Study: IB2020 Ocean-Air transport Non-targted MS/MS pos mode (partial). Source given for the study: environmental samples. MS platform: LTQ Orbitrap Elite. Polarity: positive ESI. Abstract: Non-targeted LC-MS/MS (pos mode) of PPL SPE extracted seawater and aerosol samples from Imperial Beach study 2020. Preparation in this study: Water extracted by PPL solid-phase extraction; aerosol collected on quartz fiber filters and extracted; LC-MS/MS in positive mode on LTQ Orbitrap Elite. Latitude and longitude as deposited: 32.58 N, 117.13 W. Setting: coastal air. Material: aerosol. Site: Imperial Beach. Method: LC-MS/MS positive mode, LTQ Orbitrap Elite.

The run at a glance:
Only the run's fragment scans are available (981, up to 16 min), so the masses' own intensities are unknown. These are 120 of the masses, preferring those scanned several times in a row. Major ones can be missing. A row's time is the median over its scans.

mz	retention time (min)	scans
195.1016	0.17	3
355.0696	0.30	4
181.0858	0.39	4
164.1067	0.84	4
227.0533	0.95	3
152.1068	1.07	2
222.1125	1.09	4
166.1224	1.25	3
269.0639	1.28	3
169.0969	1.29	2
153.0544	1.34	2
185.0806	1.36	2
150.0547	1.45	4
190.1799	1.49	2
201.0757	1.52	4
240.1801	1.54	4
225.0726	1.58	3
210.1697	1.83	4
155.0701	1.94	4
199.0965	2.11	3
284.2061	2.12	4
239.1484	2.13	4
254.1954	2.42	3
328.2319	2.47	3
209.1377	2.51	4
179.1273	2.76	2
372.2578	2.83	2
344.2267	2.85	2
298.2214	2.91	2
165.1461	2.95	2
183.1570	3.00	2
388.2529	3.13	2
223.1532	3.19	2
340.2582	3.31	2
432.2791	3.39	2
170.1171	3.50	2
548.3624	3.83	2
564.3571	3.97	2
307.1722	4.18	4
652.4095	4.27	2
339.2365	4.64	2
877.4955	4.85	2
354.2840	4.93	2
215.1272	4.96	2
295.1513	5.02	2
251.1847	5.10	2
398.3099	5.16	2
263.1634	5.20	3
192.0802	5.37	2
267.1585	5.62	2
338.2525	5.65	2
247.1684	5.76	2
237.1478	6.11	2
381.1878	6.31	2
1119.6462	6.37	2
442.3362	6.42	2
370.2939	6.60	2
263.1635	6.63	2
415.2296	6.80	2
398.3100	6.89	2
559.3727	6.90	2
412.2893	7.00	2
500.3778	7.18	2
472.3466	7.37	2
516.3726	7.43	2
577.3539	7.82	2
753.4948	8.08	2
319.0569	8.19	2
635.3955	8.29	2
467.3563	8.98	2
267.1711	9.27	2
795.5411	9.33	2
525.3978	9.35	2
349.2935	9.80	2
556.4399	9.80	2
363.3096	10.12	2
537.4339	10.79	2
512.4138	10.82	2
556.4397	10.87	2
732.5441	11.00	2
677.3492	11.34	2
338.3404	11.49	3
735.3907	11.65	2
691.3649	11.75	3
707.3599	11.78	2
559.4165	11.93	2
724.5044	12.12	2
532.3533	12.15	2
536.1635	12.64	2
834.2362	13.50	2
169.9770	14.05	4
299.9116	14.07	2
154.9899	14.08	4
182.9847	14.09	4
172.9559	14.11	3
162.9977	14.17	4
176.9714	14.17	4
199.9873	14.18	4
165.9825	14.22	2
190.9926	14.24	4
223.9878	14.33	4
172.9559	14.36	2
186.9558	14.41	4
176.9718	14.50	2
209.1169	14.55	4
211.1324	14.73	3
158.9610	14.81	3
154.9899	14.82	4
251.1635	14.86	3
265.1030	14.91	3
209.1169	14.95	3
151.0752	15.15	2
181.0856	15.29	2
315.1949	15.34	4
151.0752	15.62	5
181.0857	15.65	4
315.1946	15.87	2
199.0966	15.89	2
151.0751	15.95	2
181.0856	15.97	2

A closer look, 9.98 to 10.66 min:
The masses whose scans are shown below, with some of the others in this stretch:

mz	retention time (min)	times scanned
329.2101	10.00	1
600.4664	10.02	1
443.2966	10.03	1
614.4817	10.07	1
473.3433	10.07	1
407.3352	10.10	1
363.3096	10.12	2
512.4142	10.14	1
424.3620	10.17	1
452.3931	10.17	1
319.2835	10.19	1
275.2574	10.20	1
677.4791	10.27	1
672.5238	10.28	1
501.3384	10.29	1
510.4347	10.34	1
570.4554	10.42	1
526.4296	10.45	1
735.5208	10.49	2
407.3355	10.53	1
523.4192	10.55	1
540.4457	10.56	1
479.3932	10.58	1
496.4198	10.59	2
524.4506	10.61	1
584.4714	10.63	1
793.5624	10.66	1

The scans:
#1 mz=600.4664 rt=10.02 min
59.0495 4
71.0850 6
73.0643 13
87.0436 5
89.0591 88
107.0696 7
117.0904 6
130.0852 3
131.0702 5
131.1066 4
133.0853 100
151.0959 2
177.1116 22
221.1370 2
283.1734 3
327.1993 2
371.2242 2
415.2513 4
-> Likely Polidocanol, CCCCCCCCCCCCOCCOCCOCCOCCOCCOCCOCCOCCOCCO or a close isomer (C30H62O10, [M+NH4]+). (p = 0.85). Class: Organooxygen compounds.
Annotated peaks:
59.0495 C3H7O+
71.0850 C5H11+
73.0643 C4H9O+
87.0436 C4H7O2+
89.0591 C4H9O2+
107.0696 C4H11O3+
117.0904 C6H13O2+
131.0702 C6H11O3+
131.1066 C7H15O2+
133.0853 C6H13O3+
177.1116 C8H17O4+

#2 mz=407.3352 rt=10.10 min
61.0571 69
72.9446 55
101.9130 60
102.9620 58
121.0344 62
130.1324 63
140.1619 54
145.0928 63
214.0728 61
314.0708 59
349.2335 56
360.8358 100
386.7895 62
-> Ion formula C22H47O6+; adduct and structure open. This scan alone may not settle the call.

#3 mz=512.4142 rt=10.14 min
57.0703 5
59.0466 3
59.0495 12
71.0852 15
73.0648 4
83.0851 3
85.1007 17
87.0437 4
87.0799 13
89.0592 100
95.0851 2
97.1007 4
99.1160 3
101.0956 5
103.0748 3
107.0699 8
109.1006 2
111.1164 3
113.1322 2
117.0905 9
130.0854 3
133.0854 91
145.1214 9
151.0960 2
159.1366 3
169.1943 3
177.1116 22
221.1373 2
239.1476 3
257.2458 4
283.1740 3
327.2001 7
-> [M+NH4]+ of C26H54O8; a weak lead is Dodecylheptaglycol, CCCCCCCCCCCCOCCOCCOCCOCCOCCOCCOCCO or something close to it. (p = 0.67). Class: Organooxygen compounds.
Annotated peaks:
57.0703 C4H9+
59.0495 C3H7O+
71.0852 C5H11+
85.1007 C6H13+
87.0437 C4H7O2+
87.0799 C5H11O+
89.0592 C4H9O2+
101.0956 C6H13O+
107.0699 C4H11O3+
117.0905 C6H13O2+
133.0854 C6H13O3+
145.1214 C8H17O2+
177.1116 C8H17O4+
327.2001 C14H31O8+

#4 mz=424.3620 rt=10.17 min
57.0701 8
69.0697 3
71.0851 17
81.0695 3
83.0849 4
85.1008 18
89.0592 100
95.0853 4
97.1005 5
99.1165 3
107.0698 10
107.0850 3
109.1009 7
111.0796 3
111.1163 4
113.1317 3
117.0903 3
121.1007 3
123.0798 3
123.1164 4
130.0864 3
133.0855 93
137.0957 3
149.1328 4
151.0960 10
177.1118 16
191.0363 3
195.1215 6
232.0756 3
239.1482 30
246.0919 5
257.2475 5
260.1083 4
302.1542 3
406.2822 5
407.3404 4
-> Likely Laureth-5, CCCCCCCCCCCCOCCOCCOCCOCCOCCO or a close isomer (C22H46O6, [M+NH4]+). (p = 0.79). Class: Organooxygen compounds.
Annotated peaks:
57.0701 C4H9+
71.0851 C5H11+
85.1008 C6H13+
95.0853 C7H11+
97.1005 C7H13+
107.0698 C4H11O3+
109.1009 C8H13+
123.1164 C9H15+
151.0960 C6H15O4+
195.1215 C8H19O5+
239.1482 C10H23O6+

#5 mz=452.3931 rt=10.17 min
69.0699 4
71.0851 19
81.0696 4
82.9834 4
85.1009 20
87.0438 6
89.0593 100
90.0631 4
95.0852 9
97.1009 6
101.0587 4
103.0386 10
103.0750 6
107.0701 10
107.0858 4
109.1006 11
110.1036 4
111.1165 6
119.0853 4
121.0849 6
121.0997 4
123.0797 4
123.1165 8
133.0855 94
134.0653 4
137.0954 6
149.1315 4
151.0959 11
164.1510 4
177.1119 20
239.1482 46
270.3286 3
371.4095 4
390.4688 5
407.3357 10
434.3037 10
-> Likely CCCCCCCCCCCCCCOCCOCCOCCOCCOCCO or a close isomer (C24H50O6, [M+NH4]+). (p = 0.71). Class: Organooxygen compounds.
Annotated peaks:
69.0699 C5H9+
71.0851 C5H11+
81.0696 C6H9+
85.1009 C6H13+
87.0438 C4H7O2+
95.0852 C7H11+
97.1009 C7H13+
103.0386 C4H7O3+
103.0750 C5H11O2+
107.0701 C4H11O3+
109.1006 C8H13+
111.1165 C8H15+
121.0849 C5H13O3+
123.1165 C9H15+
137.0954 C9H13O+
149.1315 C11H17+
151.0959 C6H15O4+
239.1482 C10H23O6+
407.3357 C22H47O6+ (loss of C2H7N)

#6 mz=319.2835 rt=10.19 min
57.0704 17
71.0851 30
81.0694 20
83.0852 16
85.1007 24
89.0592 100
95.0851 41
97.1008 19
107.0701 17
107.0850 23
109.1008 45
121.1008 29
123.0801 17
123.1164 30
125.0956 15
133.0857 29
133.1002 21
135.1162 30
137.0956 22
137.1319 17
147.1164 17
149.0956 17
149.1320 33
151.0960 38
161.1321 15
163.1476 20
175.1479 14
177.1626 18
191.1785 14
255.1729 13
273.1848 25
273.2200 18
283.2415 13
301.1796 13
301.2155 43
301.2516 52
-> [M+H]+ of C18H38O4; a weak lead is Triethylene Glycol Monododecyl Ether, CCCCCCCCCCCCOCCOCCOCCO or something close to it. (p = 0.52).
Annotated peaks:
57.0704 C4H9+
71.0851 C5H11+
81.0694 C6H9+
83.0852 C6H11+
85.1007 C6H13+
95.0851 C7H11+
97.1008 C7H13+
107.0701 C4H11O3+
107.0850 C8H11+
109.1008 C8H13+
121.1008 C9H13+
123.0801 C8H11O+
123.1164 C9H15+
125.0956 C8H13O+
133.1002 C10H13+
135.1162 C10H15+
137.0956 C9H13O+
137.1319 C10H17+
147.1164 C11H15+
149.1320 C11H17+
151.0960 C6H15O4+
161.1321 C12H17+
163.1476 C12H19+
175.1479 C13H19+

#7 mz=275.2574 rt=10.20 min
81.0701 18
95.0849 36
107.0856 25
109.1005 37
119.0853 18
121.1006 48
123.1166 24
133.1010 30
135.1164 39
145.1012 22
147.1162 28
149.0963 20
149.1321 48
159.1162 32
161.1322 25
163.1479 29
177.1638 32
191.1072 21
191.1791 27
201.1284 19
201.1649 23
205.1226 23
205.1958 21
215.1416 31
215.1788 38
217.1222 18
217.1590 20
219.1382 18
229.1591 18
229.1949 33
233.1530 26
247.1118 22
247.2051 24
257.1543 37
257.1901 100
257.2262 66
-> Ion formula C16H35O3+; adduct and structure open. This scan alone may not settle the call.

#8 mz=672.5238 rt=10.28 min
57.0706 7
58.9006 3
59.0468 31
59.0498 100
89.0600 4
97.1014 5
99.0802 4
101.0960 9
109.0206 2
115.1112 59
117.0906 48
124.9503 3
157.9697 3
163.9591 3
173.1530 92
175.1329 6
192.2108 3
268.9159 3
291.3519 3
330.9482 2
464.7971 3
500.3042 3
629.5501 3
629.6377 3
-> Likely formula C34H70O11 ([M+NH4]+, ion C34H74NO11+). (p = 0.83). Class: Organooxygen compounds.
Ranked candidates for C34H70O11 [M+NH4]+:
CCCCOC(C)COC(C)COC(C)COC(C)COC(C)COC(C)COC(C)COC(C)COC(C)COC(C)CO (23%)
CCCCOCC(C)OCC(C)OCC(C)OCC(C)OCC(C)OCC(C)OCC(C)OCC(C)OCC(C)OCC(C)O (in silico) (15%)
not listed (62%)
Annotated peaks:
57.0706 C4H9+
59.0498 C3H7O+
89.0600 C4H9O2+
97.1014 C7H13+
99.0802 C6H11O+
101.0960 C6H13O+
115.1112 C7H15O+
117.0906 C6H13O2+
173.1530 C10H21O2+
175.1329 C9H19O3+

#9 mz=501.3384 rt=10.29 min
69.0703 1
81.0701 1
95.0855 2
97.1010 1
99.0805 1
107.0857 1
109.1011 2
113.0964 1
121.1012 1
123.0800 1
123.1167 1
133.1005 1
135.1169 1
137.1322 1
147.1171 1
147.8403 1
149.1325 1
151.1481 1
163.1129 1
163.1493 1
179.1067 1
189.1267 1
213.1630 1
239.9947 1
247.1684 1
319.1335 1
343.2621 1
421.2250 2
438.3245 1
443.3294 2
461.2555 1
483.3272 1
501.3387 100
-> Losses from the precursor: H2O to 483.3272. Small ions: 137.1322 C10H17+, 133.1005 C10H13+, 123.1167 C9H15+, 123.0800 C8H11O+, 109.1011 C8H13+, 99.0805 C6H11O+, 97.1010 C7H13+, 95.0855 C7H11+.

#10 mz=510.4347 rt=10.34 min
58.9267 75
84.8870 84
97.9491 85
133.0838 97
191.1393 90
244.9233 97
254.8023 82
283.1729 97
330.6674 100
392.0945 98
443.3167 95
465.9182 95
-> Ion formula C27H60NO7+; adduct and structure open. This scan alone may not settle the call.

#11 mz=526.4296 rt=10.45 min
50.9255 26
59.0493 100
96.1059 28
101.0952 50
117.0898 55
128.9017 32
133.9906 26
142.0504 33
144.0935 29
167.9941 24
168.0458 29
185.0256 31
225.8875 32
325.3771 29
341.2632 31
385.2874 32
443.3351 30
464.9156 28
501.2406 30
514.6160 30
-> Ion formula C27H60NO8+; adduct and structure open. This scan alone may not settle the call.

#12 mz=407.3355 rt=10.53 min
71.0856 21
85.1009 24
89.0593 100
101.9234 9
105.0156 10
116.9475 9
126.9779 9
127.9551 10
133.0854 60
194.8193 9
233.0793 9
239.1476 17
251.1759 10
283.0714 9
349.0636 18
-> Ion formula probably C22H47O6+. Another ion of the same compound would help confirm this. (p = 0.77).
Annotated peaks:
71.0856 C5H11+
85.1009 C6H13+
239.1476 C10H23O6+

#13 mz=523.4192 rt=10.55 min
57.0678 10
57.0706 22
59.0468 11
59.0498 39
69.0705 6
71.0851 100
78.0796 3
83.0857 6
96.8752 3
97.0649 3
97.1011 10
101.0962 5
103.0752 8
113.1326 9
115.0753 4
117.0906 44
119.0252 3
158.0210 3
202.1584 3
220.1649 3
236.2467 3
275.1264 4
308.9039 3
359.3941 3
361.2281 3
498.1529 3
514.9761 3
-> Ion formula probably C28H59O8+. (p = 0.62).
Annotated peaks:
57.0706 C4H9+
59.0498 C3H7O+
69.0705 C5H9+
71.0851 C5H11+
83.0857 C6H11+
97.1011 C7H13+
101.0962 C6H13O+
103.0752 C5H11O2+
113.1326 C8H17+
115.0753 C6H11O2+
117.0906 C6H13O2+

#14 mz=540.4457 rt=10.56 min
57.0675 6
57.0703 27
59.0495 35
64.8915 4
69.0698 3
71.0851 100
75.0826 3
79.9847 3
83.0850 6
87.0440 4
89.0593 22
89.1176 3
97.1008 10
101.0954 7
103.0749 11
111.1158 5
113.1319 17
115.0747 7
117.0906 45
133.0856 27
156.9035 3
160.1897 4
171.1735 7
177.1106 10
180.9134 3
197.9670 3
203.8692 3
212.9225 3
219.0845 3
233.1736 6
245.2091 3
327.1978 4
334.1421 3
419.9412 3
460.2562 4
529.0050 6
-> [M+NH4]+ of C28H58O8; a weak lead is CCCCCCCCCCCCOCC(C)OCC(C)OCCOCCOCCOCCOCCO or something close to it. (p = 0.51). Class: Organooxygen compounds.
Annotated peaks:
57.0703 C4H9+
59.0495 C3H7O+
71.0851 C5H11+
83.0850 C6H11+
97.1008 C7H13+
101.0954 C6H13O+
103.0749 C5H11O2+
111.1158 C8H15+
113.1319 C8H17+
115.0747 C6H11O2+
117.0906 C6H13O2+
171.1735 C11H23O+
233.1736 C12H25O4+

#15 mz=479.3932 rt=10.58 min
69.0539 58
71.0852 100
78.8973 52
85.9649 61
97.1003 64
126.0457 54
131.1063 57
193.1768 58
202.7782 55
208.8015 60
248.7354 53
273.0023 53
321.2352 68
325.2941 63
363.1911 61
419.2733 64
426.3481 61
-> Ion formula C26H55O7+; adduct and structure open. This scan alone may not settle the call.

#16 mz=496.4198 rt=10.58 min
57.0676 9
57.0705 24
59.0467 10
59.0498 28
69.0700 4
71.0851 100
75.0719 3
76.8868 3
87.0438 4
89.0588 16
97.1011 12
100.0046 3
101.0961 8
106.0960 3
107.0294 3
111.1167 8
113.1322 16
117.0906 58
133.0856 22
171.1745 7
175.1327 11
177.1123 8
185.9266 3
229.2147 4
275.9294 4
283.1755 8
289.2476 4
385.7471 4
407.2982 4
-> Likely formula C26H54O7 ([M+NH4]+, ion C26H58NO7+). (p = 0.89). Class: Organooxygen compounds.
Ranked candidates for C26H54O7 [M+NH4]+:
CCCCCCCCOCC(C)OCC(C)OCC(C)OCC(C)OCC(C)OCC(C)O (in silico) (14%)
CCCCC(CC)COCC(C)OCC(C)OCC(C)OCC(C)OCC(C)OCC(C)O (in silico) (6%)
CCCCCCCCOC(C)COC(C)COC(C)COC(C)COC(C)COC(C)CO (4%)
not listed (76%)
Annotated peaks:
57.0705 C4H9+
59.0498 C3H7O+
71.0851 C5H11+
97.1011 C7H13+
101.0961 C6H13O+
111.1167 C8H15+
113.1322 C8H17+
117.0906 C6H13O2+
171.1745 C11H23O+
175.1327 C9H19O3+
229.2147 C14H29O2+

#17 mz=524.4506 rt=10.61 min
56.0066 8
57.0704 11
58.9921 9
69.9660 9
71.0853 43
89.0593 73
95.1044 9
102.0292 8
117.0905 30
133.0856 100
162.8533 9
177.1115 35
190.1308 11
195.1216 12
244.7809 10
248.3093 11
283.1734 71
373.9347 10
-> Likely formula C28H58O7 ([M+NH4]+, ion C28H62NO7+). (p = 0.89).
Ranked candidates for C28H58O7 [M+NH4]+:
CCCCCCCCCCCCCCCCOCCOCCOCCOCCOCCOCCO (34%)
CCCCCCCCCCCCCCC(C)OCCOCCOCCOCCOCCOCCO (in silico) (4%)
not listed (62%)
Annotated peaks:
57.0704 C4H9+
71.0853 C5H11+
117.0905 C6H13O2+
195.1216 C8H19O5+
283.1734 C12H27O7+

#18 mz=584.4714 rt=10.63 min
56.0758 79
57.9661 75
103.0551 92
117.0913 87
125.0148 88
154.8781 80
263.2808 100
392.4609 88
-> Ion formula C30H66NO9+; adduct and structure open. This scan alone may not settle the call.

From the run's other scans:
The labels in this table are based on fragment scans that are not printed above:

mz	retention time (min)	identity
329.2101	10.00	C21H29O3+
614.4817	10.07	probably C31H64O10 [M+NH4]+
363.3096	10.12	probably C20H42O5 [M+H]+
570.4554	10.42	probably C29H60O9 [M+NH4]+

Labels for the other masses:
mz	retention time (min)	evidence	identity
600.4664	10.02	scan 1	likely Polidocanol or an isomer, C30H62O10 [M+NH4]+, usually a lab contaminant
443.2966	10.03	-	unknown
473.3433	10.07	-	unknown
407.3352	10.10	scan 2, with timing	probably [M+H]+ of the molecule that gives 424.3620 (likely Laureth-5 or an isomer), usually a lab contaminant
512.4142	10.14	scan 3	tentatively Dodecylheptaglycol or an isomer, C26H54O8 [M+NH4]+, usually a lab contaminant
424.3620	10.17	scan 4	likely Laureth-5 or an isomer, C22H46O6 [M+NH4]+, usually a lab contaminant
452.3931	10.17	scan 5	likely CCCCCCCCCCCCCCOCCOCCOCCOCCOCCO or an isomer, C24H50O6 [M+NH4]+, usually a lab contaminant
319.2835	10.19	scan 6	tentatively Triethylene Glycol Monododecyl Ether or an isomer, C18H38O4 [M+H]+, usually a lab contaminant
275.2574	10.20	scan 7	probably C16H35O3+
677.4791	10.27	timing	probably [M+Na]+ of the molecule that gives 672.5238 (C34H70O11)
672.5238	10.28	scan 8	probably C34H70O11 [M+NH4]+
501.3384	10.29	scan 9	unknown
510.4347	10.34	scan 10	probably C27H60NO7+
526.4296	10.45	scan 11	probably C27H60NO8+
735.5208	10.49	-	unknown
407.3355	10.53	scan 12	tentatively C22H47O6+
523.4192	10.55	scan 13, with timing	probably [M+H]+ of the molecule that gives 540.4457 (tentatively CCCCCCCCCCCCOCC(C)OCC(C)OCCOCCOCCOCCOCCO or an isomer), usually a lab contaminant
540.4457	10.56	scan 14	tentatively CCCCCCCCCCCCOCC(C)OCC(C)OCCOCCOCCOCCOCCO or an isomer, C28H58O8 [M+NH4]+, usually a lab contaminant
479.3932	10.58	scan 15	probably C26H55O7+
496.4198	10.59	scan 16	probably C26H54O7 [M+NH4]+
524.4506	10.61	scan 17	probably C28H58O7 [M+NH4]+
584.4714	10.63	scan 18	probably C30H66NO9+
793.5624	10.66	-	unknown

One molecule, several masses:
- At 10.17 min, 2 masses probably come from one molecule, likely Laureth-5 or an isomer (C22H46O6), usually a lab contaminant: 424.3620 [M+NH4]+ and 407.3352 [M+H]+.
- At 10.28 min, 2 masses probably come from one molecule, C34H70O11: 672.5238 [M+NH4]+ and 677.4791 [M+Na]+.
- At 10.56 min, 2 masses probably come from one molecule, tentatively CCCCCCCCCCCCOCC(C)OCC(C)OCCOCCOCCOCCOCCO or an isomer (C28H58O8), usually a lab contaminant: 540.4457 [M+NH4]+ and 523.4192 [M+H]+.